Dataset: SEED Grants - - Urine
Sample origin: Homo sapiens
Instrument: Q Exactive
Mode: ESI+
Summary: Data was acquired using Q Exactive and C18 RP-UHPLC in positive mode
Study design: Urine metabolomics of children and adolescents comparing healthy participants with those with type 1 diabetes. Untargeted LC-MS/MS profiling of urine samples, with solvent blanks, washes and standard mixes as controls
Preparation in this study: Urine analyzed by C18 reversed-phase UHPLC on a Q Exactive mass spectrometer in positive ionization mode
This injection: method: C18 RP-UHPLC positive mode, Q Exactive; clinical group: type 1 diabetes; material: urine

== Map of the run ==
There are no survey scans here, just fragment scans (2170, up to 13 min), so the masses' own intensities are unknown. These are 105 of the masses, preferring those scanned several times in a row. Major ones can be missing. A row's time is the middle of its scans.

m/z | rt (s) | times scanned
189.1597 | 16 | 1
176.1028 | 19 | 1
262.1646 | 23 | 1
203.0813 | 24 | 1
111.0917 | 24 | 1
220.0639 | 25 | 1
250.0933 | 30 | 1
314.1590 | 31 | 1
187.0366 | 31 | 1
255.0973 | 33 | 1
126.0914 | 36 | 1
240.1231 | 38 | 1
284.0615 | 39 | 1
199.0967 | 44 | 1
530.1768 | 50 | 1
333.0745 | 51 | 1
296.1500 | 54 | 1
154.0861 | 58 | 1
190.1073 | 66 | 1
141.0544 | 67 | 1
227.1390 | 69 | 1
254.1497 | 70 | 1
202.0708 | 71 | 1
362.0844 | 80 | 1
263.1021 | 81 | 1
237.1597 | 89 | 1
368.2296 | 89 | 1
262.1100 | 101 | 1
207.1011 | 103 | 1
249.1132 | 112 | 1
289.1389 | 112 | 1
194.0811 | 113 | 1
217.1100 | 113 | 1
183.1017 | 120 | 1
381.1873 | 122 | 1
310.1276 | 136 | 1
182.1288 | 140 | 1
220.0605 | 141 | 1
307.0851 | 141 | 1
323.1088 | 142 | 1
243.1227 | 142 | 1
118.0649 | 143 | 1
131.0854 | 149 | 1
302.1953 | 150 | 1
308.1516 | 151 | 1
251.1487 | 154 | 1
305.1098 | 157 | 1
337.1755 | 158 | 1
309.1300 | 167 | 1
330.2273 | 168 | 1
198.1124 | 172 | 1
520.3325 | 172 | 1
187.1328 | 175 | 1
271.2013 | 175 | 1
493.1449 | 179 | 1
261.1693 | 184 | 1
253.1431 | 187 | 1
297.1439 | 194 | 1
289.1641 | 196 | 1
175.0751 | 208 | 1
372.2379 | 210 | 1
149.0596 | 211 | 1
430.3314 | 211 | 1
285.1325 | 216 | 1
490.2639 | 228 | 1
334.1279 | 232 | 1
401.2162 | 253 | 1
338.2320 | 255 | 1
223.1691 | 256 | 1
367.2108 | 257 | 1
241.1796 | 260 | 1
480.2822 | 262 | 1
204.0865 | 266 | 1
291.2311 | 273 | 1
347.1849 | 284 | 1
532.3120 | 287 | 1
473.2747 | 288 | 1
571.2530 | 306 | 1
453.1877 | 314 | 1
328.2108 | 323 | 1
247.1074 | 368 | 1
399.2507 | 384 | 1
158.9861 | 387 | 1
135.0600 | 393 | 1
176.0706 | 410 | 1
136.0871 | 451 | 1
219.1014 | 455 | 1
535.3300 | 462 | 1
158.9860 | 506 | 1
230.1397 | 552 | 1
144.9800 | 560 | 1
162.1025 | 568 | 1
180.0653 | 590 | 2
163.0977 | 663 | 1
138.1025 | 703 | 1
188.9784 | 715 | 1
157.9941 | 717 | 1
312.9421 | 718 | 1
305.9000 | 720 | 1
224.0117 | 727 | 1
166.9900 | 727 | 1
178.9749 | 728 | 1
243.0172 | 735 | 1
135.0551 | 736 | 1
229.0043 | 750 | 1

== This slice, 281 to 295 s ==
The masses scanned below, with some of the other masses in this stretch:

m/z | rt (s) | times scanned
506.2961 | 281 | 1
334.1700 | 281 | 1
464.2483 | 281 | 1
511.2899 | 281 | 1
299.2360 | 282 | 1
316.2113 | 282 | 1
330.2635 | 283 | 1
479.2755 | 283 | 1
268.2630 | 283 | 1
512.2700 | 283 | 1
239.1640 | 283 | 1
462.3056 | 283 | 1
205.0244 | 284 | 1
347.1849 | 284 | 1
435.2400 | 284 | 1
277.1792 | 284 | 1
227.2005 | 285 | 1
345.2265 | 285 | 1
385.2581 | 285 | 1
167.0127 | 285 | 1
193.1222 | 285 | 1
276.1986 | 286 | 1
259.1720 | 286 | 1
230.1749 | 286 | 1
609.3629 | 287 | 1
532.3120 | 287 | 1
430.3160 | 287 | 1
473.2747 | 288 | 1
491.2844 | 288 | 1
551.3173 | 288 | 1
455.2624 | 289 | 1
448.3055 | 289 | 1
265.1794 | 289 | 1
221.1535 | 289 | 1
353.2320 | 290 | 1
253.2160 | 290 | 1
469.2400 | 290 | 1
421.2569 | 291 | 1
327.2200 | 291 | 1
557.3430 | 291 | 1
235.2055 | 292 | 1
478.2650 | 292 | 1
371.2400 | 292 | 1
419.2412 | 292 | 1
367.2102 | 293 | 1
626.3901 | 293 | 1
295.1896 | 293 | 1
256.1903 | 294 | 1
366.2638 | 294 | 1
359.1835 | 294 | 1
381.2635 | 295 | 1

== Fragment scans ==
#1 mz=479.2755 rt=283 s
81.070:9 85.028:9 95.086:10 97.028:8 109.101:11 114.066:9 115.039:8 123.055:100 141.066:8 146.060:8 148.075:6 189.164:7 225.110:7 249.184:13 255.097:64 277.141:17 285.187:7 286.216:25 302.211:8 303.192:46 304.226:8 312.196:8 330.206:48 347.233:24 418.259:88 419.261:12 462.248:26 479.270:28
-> Tentative composition C25H39N2O7+.
Fragment ions: 479.270 = C25H39N2O7+ (precursor) | 462.248 = C25H36NO7+ (loss of NH3) | 418.259 = C24H36NO5+ (loss of CH3NO2) | 347.233 = C20H31N2O3+ (loss of C5H8O4) | 330.206 = C20H28NO3+ (loss of C5H11NO4) | 312.196 = C20H26NO2+ (loss of C5H13NO5) | 304.226 = C19H30NO2+ (loss of C6H9NO5) | 303.192 = C14H27N2O5+ (loss of C11H12O2) | 302.211 = C19H28NO2+ (loss of C6H11NO5) | 286.216 = C19H28NO+ (loss of C6H11NO6) | 277.141 = C11H21N2O6+ | 255.097 = C11H15N2O5+ | 249.184 = C16H25O2+ | 189.164 = C14H21+ | 148.075 = C9H10NO+ | 146.060 = C9H8NO+ | 141.066 = C6H9N2O2+ | 123.055 = C6H7N2O+ | 115.039 = C5H7O3+ | 109.101 = C8H13+ | 97.028 = C5H5O2+ | 95.086 = C7H11+ | 85.028 = C4H5O2+ | 81.070 = C6H9+

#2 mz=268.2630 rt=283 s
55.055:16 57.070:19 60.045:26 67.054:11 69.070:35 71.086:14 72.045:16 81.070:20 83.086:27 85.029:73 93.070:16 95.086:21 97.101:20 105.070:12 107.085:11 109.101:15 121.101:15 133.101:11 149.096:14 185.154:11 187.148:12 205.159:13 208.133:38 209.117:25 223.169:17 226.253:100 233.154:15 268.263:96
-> Tentative composition C17H34NO+.
Fragment ions: 268.263 = C17H34NO+ (precursor) | 226.253 = C15H32N+ (loss of C2H2O) | 133.101 = C10H13+ | 121.101 = C9H13+ | 109.101 = C8H13+ (loss of C9H21NO) | 107.085 = C8H11+ | 105.070 = C8H9+ | 97.101 = C7H13+ (loss of C10H21NO) | 95.086 = C7H11+ (loss of C10H23NO) | 93.070 = C7H9+ | 83.086 = C6H11+ (loss of C11H23NO) | 81.070 = C6H9+ (loss of C11H25NO) | 72.045 = C3H6NO+ (loss of C14H28) | 71.086 = C5H11+ (loss of C12H23NO) | 69.070 = C5H9+ (loss of C12H25NO) | 67.054 = C5H7+ | 60.045 = C2H6NO+ | 57.070 = C4H9+ | 55.055 = C4H7+

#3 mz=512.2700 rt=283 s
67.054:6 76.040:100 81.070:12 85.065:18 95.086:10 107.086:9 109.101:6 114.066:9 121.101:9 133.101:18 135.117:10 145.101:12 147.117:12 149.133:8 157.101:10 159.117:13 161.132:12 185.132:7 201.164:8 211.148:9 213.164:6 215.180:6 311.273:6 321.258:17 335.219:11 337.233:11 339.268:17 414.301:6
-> C26H42NO7S+; most likely C26H41NO7S as [M+H]+. No structure assigned. Class: Steroids and steroid derivatives.
Possible structures (probability): 0.27 CC(CCC(=O)NCC(=O)O)C1CCC2C3CC=C4CC(OS(=O)(=O)O)CCC4(C)C3CCC12C as [M+H]+ | 0.05 CC(CCC(=O)NCC(=O)O)C1CCC2C3C(O)CC4CC(OS(=O)(=O)O)CCC4(C)C3CCC12C as [M+H-H2O]+ | 0.68 other
Fragment ions: 414.301 = C26H40NO3+ (loss of H2O4S) | 339.268 = C24H35O+ (loss of C2H7NO6S) | 321.258 = C24H33+ | 311.273 = C23H35+ | 215.180 = C16H23+ | 213.164 = C16H21+ | 211.148 = C16H19+ | 201.164 = C15H21+ | 185.132 = C14H17+ | 161.132 = C12H17+ | 159.117 = C12H15+ | 157.101 = C12H13+ | 149.133 = C11H17+ | 147.117 = C11H15+ | 145.101 = C11H13+ | 135.117 = C10H15+ | 133.101 = C10H13+ | 121.101 = C9H13+ | 109.101 = C8H13+ | 107.086 = C8H11+ | 95.086 = C7H11+ | 85.065 = C5H9O+ | 81.070 = C6H9+ | 76.040 = C2H6NO2+ | 67.054 = C5H7+

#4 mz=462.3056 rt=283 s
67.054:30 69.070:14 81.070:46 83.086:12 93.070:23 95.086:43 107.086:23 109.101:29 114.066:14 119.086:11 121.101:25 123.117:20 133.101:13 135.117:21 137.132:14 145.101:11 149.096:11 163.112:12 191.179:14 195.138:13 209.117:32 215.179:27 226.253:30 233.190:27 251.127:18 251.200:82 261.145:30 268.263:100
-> Tentative composition C23H44NO8+. This spectrum alone may not be enough to confirm it.
Fragment ions: 268.263 = C17H34NO+ (loss of C6H10O7) | 251.200 = C16H27O2+ | 251.127 = C14H19O4+ | 233.190 = C16H25O+ | 226.253 = C15H32N+ | 215.179 = C16H23+ | 209.117 = C12H17O3+ | 195.138 = C12H19O2+ | 191.179 = C14H23+ | 163.112 = C11H15O+ | 149.096 = C10H13O+ | 145.101 = C11H13+ | 137.132 = C10H17+ | 135.117 = C10H15+ | 133.101 = C10H13+ | 123.117 = C9H15+ | 121.101 = C9H13+ | 119.086 = C9H11+ | 109.101 = C8H13+ | 107.086 = C8H11+ | 95.086 = C7H11+ | 93.070 = C7H9+ | 83.086 = C6H11+ | 81.070 = C6H9+ | 69.070 = C5H9+ | 67.054 = C5H7+

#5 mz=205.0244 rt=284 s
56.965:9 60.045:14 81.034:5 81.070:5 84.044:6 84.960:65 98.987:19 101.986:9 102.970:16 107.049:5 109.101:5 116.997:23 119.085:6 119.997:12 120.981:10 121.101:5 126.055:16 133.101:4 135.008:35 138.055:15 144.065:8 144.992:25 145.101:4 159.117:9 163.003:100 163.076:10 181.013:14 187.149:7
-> Likely calcium adduct ion: CaC3H9N4O4+.

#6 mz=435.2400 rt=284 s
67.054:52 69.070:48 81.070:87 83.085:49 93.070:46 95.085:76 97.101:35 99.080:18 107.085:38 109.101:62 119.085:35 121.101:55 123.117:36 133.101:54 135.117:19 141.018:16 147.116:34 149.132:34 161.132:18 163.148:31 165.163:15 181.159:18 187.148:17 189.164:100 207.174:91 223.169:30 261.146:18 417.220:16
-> By mass alone: 165.163 C12H21+, 163.148 C12H19+, 161.132 C12H17+, 149.132 C11H17+, 147.116 C11H15+, 135.117 C10H15+, 133.101 C10H13+, 123.117 C9H15+, 121.101 C9H13+, 119.085 C9H11+, 109.101 C8H13+, 107.085 C8H11+, 97.101 C7H13+, 95.085 C7H11+, 93.070 C7H9+, 83.085 C6H11+, 81.070 C6H9+, 69.070 C5H9+, 67.054 C5H7+.

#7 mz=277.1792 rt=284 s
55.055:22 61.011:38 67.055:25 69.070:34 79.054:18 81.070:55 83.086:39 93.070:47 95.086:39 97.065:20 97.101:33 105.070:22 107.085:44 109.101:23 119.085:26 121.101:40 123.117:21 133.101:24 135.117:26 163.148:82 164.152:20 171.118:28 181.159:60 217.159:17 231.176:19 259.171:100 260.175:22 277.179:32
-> Tentative composition C17H25O3+.
Fragment ions: 277.179 = C17H25O3+ (precursor) | 231.176 = C16H23O+ (loss of CH2O2) | 217.159 = C15H21O+ (loss of C2H4O2) | 181.159 = C12H21O+ (loss of C5H4O2) | 163.148 = C12H19+ (loss of C5H6O3) | 135.117 = C10H15+ (loss of C7H10O3) | 133.101 = C10H13+ (loss of C7H12O3) | 123.117 = C9H15+ (loss of C8H10O3) | 121.101 = C9H13+ (loss of C8H12O3) | 119.085 = C9H11+ (loss of C8H14O3) | 109.101 = C8H13+ (loss of C9H12O3) | 107.085 = C8H11+ (loss of C9H14O3) | 105.070 = C8H9+ (loss of C9H16O3) | 97.101 = C7H13+ (loss of C10H12O3) | 97.065 = C6H9O+ (loss of C11H16O2) | 95.086 = C7H11+ (loss of C10H14O3) | 93.070 = C7H9+ (loss of C10H16O3) | 83.086 = C6H11+ (loss of C11H14O3) | 81.070 = C6H9+ (loss of C11H16O3) | 79.054 = C6H7+ (loss of C11H18O3) | 69.070 = C5H9+ | 67.055 = C5H7+ | 55.055 = C4H7+

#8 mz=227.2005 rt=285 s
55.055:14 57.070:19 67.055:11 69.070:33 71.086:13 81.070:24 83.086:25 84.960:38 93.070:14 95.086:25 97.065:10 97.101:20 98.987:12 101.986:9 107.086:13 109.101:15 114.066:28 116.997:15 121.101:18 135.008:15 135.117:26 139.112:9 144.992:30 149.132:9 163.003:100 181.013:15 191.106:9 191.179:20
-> Composition C14H27O2+; not identified further. This scan alone may not settle the call.

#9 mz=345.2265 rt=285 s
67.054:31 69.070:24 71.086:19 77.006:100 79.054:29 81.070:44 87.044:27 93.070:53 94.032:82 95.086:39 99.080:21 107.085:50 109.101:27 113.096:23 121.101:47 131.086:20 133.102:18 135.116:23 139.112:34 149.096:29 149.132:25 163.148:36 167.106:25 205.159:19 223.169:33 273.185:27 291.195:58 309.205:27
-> C18H33O6+; most likely C18H32O6 as [M+H]+. No structure assigned.
Fragment ions: 309.205 = C18H29O4+ (loss of 2 H2O) | 291.195 = C18H27O3+ (loss of 3 H2O) | 273.185 = C18H25O2+ | 223.169 = C14H23O2+ (loss of C4H10O4) | 167.106 = C10H15O2+ (loss of C8H18O4) | 163.148 = C12H19+ (loss of C6H14O6) | 149.132 = C11H17+ (loss of C7H16O6) | 149.096 = C10H13O+ | 139.112 = C9H15O+ | 135.116 = C10H15+ | 133.102 = C10H13+ | 131.086 = C10H11+ | 121.101 = C9H13+ | 113.096 = C7H13O+ | 109.101 = C8H13+ | 107.085 = C8H11+ | 99.080 = C6H11O+ | 95.086 = C7H11+ | 93.070 = C7H9+ | 87.044 = C4H7O2+ | 81.070 = C6H9+ | 79.054 = C6H7+ | 71.086 = C5H11+ | 69.070 = C5H9+ | 67.054 = C5H7+

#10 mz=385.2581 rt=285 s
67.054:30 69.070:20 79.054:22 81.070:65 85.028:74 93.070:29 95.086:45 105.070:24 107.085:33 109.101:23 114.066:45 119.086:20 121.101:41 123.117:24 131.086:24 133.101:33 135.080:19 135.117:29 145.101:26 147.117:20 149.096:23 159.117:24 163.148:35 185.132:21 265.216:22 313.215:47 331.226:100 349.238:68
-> C21H37O6+; most likely C21H36O6 as [M+H]+. No structure assigned.
Fragment ions: 349.238 = C21H33O4+ (loss of 2 H2O) | 331.226 = C21H31O3+ (loss of 3 H2O) | 313.215 = C21H29O2+ | 265.216 = C17H29O2+ (loss of C4H8O4) | 185.132 = C14H17+ | 163.148 = C12H19+ | 159.117 = C12H15+ | 149.096 = C10H13O+ | 147.117 = C11H15+ | 145.101 = C11H13+ | 135.117 = C10H15+ | 135.080 = C9H11O+ | 133.101 = C10H13+ | 131.086 = C10H11+ | 123.117 = C9H15+ | 121.101 = C9H13+ | 119.086 = C9H11+ | 109.101 = C8H13+ | 107.085 = C8H11+ | 105.070 = C8H9+ | 95.086 = C7H11+ | 93.070 = C7H9+ | 85.028 = C4H5O2+ | 81.070 = C6H9+ | 79.054 = C6H7+ | 69.070 = C5H9+ | 67.054 = C5H7+

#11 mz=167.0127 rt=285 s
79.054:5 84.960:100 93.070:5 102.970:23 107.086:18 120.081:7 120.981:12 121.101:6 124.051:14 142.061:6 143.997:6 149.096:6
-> Reads as inorganic or metal-containing ion. This scan alone may not settle the call.

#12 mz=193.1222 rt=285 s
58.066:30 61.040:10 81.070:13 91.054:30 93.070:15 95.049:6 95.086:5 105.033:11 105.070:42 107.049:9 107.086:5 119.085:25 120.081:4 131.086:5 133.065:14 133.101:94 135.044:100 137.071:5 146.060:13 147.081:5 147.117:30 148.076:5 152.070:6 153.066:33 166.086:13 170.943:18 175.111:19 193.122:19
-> Likely Jasmonic acid, CCC=CCC1C(=O)CCC1CC(=O)O or a close isomer (C12H18O3, [M+H-H2O]+).
Possible structures for C12H18O3 [M+H-H2O]+ (probability): 0.24 Jasmonic acid, CCC=CCC1C(=O)CCC1CC(=O)O | 0.76 other
Fragment ions: 193.122 = C12H17O2+ (precursor) | 175.111 = C12H15O+ (loss of H2O) | 147.117 = C11H15+ (loss of CH2O2) | 147.081 = C10H11O+ (loss of C2H6O) | 135.044 = C8H7O2+ (loss of C4H10) | 133.101 = C10H13+ (loss of C2H4O2) | 133.065 = C9H9O+ (loss of C3H8O) | 131.086 = C10H11+ (loss of C2H6O2) | 119.085 = C9H11+ (loss of C3H6O2) | 107.086 = C8H11+ (loss of C4H6O2) | 107.049 = C7H7O+ (loss of C5H10O) | 105.070 = C8H9+ (loss of C4H8O2) | 105.033 = C7H5O+ (loss of C5H12O) | 95.086 = C7H11+ (loss of C5H6O2) | 95.049 = C6H7O+ (loss of C6H10O) | 93.070 = C7H9+ (loss of C5H8O2) | 91.054 = C7H7+ (loss of C5H10O2) | 81.070 = C6H9+ (loss of C6H8O2)

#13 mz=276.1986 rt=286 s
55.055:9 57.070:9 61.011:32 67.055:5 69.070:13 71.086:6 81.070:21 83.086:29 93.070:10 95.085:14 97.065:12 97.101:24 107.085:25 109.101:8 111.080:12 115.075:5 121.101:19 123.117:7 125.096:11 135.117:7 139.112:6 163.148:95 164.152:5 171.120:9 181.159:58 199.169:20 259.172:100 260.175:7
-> Losses from the precursor: NH3 to 259.172. Ranked ion formulas (unconfirmed): C14H30NO2S+, score 0.88. If right, neutral C14H29NO2S, [M+H]+. If C14H30NO2S+: assigned product ions: 259.172 C14H27O2S+, 199.169 C12H23O2+, 181.159 C12H21O+, 171.120 C10H19S+, 163.148 C12H19+, 139.112 C9H15O+, 135.117 C10H15+, 125.096 C8H13O+, 123.117 C9H15+, 121.101 C9H13+, 115.075 C6H11O2+, 111.080 C7H11O+, 109.101 C8H13+, 107.085 C8H11+, 97.101 C7H13+, 97.065 C6H9O+, 95.085 C7H11+, 93.070 C7H9+, 83.086 C6H11+, 81.070 C6H9+, 71.086 C5H11+, 69.070 C5H9+, 67.055 C5H7+, 61.011 C2H5S+, 57.070 C4H9+, 55.055 C4H7+.

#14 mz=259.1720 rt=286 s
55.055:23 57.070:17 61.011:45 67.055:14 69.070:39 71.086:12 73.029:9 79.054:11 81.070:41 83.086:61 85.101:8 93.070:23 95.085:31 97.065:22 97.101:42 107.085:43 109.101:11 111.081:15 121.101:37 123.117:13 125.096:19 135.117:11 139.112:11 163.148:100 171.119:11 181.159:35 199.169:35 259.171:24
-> Ranked ion formulas (unconfirmed): C14H27O2S+, score 0.65. If C14H27O2S+: assigned ions: 199.169 C12H23O2+, 181.159 C12H21O+, 163.148 C12H19+, 139.112 C9H15O+, 135.117 C10H15+, 125.096 C8H13O+, 123.117 C9H15+, 121.101 C9H13+, 111.081 C7H11O+, 109.101 C8H13+, 107.085 C8H11+, 97.101 C7H13+, 97.065 C6H9O+, 95.085 C7H11+, 93.070 C7H9+, 85.101 C6H13+, 83.086 C6H11+, 81.070 C6H9+, 79.054 C6H7+, 73.029 C3H5O2+, 71.086 C5H11+, 69.070 C5H9+, 67.055 C5H7+, 61.011 C2H5S+, 57.070 C4H9+, 55.055 C4H7+.

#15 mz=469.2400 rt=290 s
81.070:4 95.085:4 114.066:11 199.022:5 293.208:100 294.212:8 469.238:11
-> C22H38NaO9+; most likely C22H38O9 as [M+Na]+. No structure assigned.
Fragment ions: 469.238 = C22H38NaO9+ (precursor) | 293.208 = C16H30NaO3+ (loss of C6H8O6) | 199.022 = C6H8NaO6+

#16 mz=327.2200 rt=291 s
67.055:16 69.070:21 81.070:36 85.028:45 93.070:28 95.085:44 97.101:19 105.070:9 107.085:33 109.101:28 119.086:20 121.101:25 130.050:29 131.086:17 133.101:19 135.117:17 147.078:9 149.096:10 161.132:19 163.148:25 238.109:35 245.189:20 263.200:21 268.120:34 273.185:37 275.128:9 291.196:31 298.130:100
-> By mass alone: 163.148 C12H19+, 161.132 C12H17+, 135.117 C10H15+, 133.101 C10H13+, 121.101 C9H13+, 119.086 C9H11+, 109.101 C8H13+, 107.085 C8H11+, 105.070 C8H9+, 97.101 C7H13+, 95.085 C7H11+, 93.070 C7H9+, 85.028 C4H5O2+, 81.070 C6H9+, 69.070 C5H9+, 67.055 C5H7+.

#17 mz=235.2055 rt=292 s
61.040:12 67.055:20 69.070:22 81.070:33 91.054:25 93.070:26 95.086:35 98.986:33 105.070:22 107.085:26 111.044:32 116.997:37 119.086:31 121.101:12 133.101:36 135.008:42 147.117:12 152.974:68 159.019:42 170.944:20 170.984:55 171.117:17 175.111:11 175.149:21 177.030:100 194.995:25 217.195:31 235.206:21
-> Composition C16H27O+; not identified further. This ion alone may not settle the call. Some main peaks are unassigned, so the spectrum may be mixed.

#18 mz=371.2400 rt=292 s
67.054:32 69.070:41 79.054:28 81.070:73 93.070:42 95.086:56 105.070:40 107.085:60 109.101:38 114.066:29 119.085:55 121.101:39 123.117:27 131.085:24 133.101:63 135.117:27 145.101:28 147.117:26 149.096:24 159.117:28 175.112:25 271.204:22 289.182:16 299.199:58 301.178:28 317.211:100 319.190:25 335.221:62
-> C20H35O6+; most likely C20H34O6 as [M+H]+. No structure assigned.
Fragment ions: 335.221 = C20H31O4+ (loss of 2 H2O) | 319.190 = C19H27O4+ | 317.211 = C20H29O3+ (loss of 3 H2O) | 301.178 = C19H25O3+ | 299.199 = C20H27O2+ | 271.204 = C19H27O+ | 175.112 = C12H15O+ | 159.117 = C12H15+ | 149.096 = C10H13O+ | 147.117 = C11H15+ | 145.101 = C11H13+ | 135.117 = C10H15+ | 133.101 = C10H13+ | 131.085 = C10H11+ | 123.117 = C9H15+ | 121.101 = C9H13+ | 119.085 = C9H11+ | 109.101 = C8H13+ | 107.085 = C8H11+ | 105.070 = C8H9+ | 95.086 = C7H11+ | 93.070 = C7H9+ | 81.070 = C6H9+ | 79.054 = C6H7+ | 69.070 = C5H9+ | 67.054 = C5H7+

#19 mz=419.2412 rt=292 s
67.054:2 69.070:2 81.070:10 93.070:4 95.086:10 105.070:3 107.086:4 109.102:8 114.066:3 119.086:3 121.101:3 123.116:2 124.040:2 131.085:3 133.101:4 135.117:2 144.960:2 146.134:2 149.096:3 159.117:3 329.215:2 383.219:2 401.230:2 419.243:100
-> Tentative composition C22H36NaO6+. This ion alone may not settle the call.
Fragment ions: 419.243 = C22H36NaO6+ (precursor) | 401.230 = C22H34NaO5+ (loss of H2O) | 159.117 = C12H15+ | 149.096 = C10H13O+ | 135.117 = C10H15+ | 133.101 = C10H13+ | 131.085 = C10H11+ | 123.116 = C9H15+ | 121.101 = C9H13+ | 119.086 = C9H11+ | 109.102 = C8H13+ | 107.086 = C8H11+ | 105.070 = C8H9+ | 95.086 = C7H11+ | 93.070 = C7H9+ | 81.070 = C6H9+ | 69.070 = C5H9+ | 67.054 = C5H7+

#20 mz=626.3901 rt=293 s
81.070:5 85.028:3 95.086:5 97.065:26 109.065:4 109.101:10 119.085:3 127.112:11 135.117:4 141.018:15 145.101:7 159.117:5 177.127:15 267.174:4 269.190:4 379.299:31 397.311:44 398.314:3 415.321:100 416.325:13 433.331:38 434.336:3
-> C33H56NO10+; most likely C33H52O10 as [M+NH4]+. No structure assigned.
Fragment ions: 433.331 = C27H45O4+ (loss of C6H11NO6) | 415.321 = C27H43O3+ | 397.311 = C27H41O2+ | 177.127 = C12H17O+ | 159.117 = C12H15+ | 145.101 = C11H13+ | 141.018 = C6H5O4+ | 127.112 = C8H15O+ | 109.101 = C8H13+ | 97.065 = C6H9O+ | 95.086 = C7H11+ | 81.070 = C6H9+

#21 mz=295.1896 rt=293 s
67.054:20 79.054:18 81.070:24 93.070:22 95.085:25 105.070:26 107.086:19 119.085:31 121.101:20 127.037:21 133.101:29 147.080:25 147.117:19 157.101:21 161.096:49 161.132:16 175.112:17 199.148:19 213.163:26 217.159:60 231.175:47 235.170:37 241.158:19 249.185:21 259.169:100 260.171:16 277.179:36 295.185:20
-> Composition C17H27O4+; not identified further.
Fragment ions: 277.179 = C17H25O3+ (loss of H2O) | 259.169 = C17H23O2+ (loss of 2 H2O) | 249.185 = C16H25O2+ (loss of CH2O2) | 241.158 = C17H21O+ (loss of 3 H2O) | 235.170 = C15H23O2+ (loss of C2H4O2) | 231.175 = C16H23O+ (loss of CH2O2 + H2O) | 217.159 = C15H21O+ (loss of C2H6O3) | 213.163 = C16H21+ | 199.148 = C15H19+ | 175.112 = C12H15O+ (loss of C5H12O3) | 161.132 = C12H17+ (loss of C5H10O4) | 161.096 = C11H13O+ (loss of C6H14O3) | 157.101 = C12H13+ | 147.117 = C11H15+ (loss of C6H12O4) | 147.080 = C10H11O+ (loss of C7H16O3) | 133.101 = C10H13+ (loss of C7H14O4) | 121.101 = C9H13+ (loss of C8H14O4) | 119.085 = C9H11+ (loss of C8H16O4) | 107.086 = C8H11+ (loss of C9H16O4) | 105.070 = C8H9+ (loss of C9H18O4) | 95.085 = C7H11+ | 93.070 = C7H9+ | 81.070 = C6H9+ | 79.054 = C6H7+ | 67.054 = C5H7+

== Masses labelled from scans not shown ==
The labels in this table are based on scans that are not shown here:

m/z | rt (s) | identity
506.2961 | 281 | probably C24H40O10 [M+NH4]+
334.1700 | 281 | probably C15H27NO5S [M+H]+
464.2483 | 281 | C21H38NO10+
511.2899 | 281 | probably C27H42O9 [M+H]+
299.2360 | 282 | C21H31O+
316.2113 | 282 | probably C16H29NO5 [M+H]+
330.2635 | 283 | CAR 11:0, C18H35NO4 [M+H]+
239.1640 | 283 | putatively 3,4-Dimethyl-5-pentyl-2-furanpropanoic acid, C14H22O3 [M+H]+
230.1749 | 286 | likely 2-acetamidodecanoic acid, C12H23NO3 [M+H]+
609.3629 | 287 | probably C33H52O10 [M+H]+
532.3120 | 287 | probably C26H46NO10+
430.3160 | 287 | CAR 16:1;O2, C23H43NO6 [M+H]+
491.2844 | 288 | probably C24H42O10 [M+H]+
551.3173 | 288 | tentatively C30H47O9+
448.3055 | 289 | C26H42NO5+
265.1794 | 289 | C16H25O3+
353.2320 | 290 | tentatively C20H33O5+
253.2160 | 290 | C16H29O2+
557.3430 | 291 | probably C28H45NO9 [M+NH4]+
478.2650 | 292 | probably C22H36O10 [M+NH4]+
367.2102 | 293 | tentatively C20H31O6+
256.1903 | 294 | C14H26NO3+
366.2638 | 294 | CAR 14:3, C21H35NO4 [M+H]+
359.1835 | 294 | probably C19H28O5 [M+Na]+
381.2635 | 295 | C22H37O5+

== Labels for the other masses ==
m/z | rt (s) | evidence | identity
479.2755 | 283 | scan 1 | tentatively C25H39N2O7+
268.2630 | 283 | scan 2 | tentatively C17H34NO+
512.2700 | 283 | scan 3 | probably C26H41NO7S [M+H]+
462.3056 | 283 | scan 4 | tentatively C23H44NO8+
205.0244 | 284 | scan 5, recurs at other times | probably a calcium adduct ion (perhaps background, or a peak's tail)
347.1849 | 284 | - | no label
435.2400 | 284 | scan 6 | no label
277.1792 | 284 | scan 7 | tentatively C17H25O3+
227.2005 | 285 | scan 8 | probably C14H27O2+
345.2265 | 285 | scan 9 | probably C18H32O6 [M+H]+
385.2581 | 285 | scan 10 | probably C21H36O6 [M+H]+
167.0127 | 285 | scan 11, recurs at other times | probably an inorganic or metal-containing ion (perhaps background, or a peak's tail)
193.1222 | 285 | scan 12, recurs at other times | likely Jasmonic acid or an isomer, C12H18O3 [M+H-H2O]+ (perhaps background, or a peak's tail)
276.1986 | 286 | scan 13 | no label
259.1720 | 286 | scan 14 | no label
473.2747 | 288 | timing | probably [M+H-H2O]+ of the molecule that gives 491.2844 (C24H42O10)
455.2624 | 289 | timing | probably [M+H-2H2O]+ of the molecule that gives 491.2844 (C24H42O10)
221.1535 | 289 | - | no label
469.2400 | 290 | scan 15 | probably C22H38O9 [M+Na]+
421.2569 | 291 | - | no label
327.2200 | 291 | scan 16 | no label
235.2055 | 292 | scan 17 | probably C16H27O+ (the spectrum may be mixed)
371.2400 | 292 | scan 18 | probably C20H34O6 [M+H]+
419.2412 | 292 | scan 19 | tentatively C22H36NaO6+
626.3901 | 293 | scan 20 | probably C33H52O10 [M+NH4]+
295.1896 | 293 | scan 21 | C17H27O4+

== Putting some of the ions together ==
- At 288 s, 3 masses probably come from one molecule, C24H42O10: 491.2844 [M+H]+, 473.2747 [M+H-H2O]+ and 455.2624 [M+H-2H2O]+.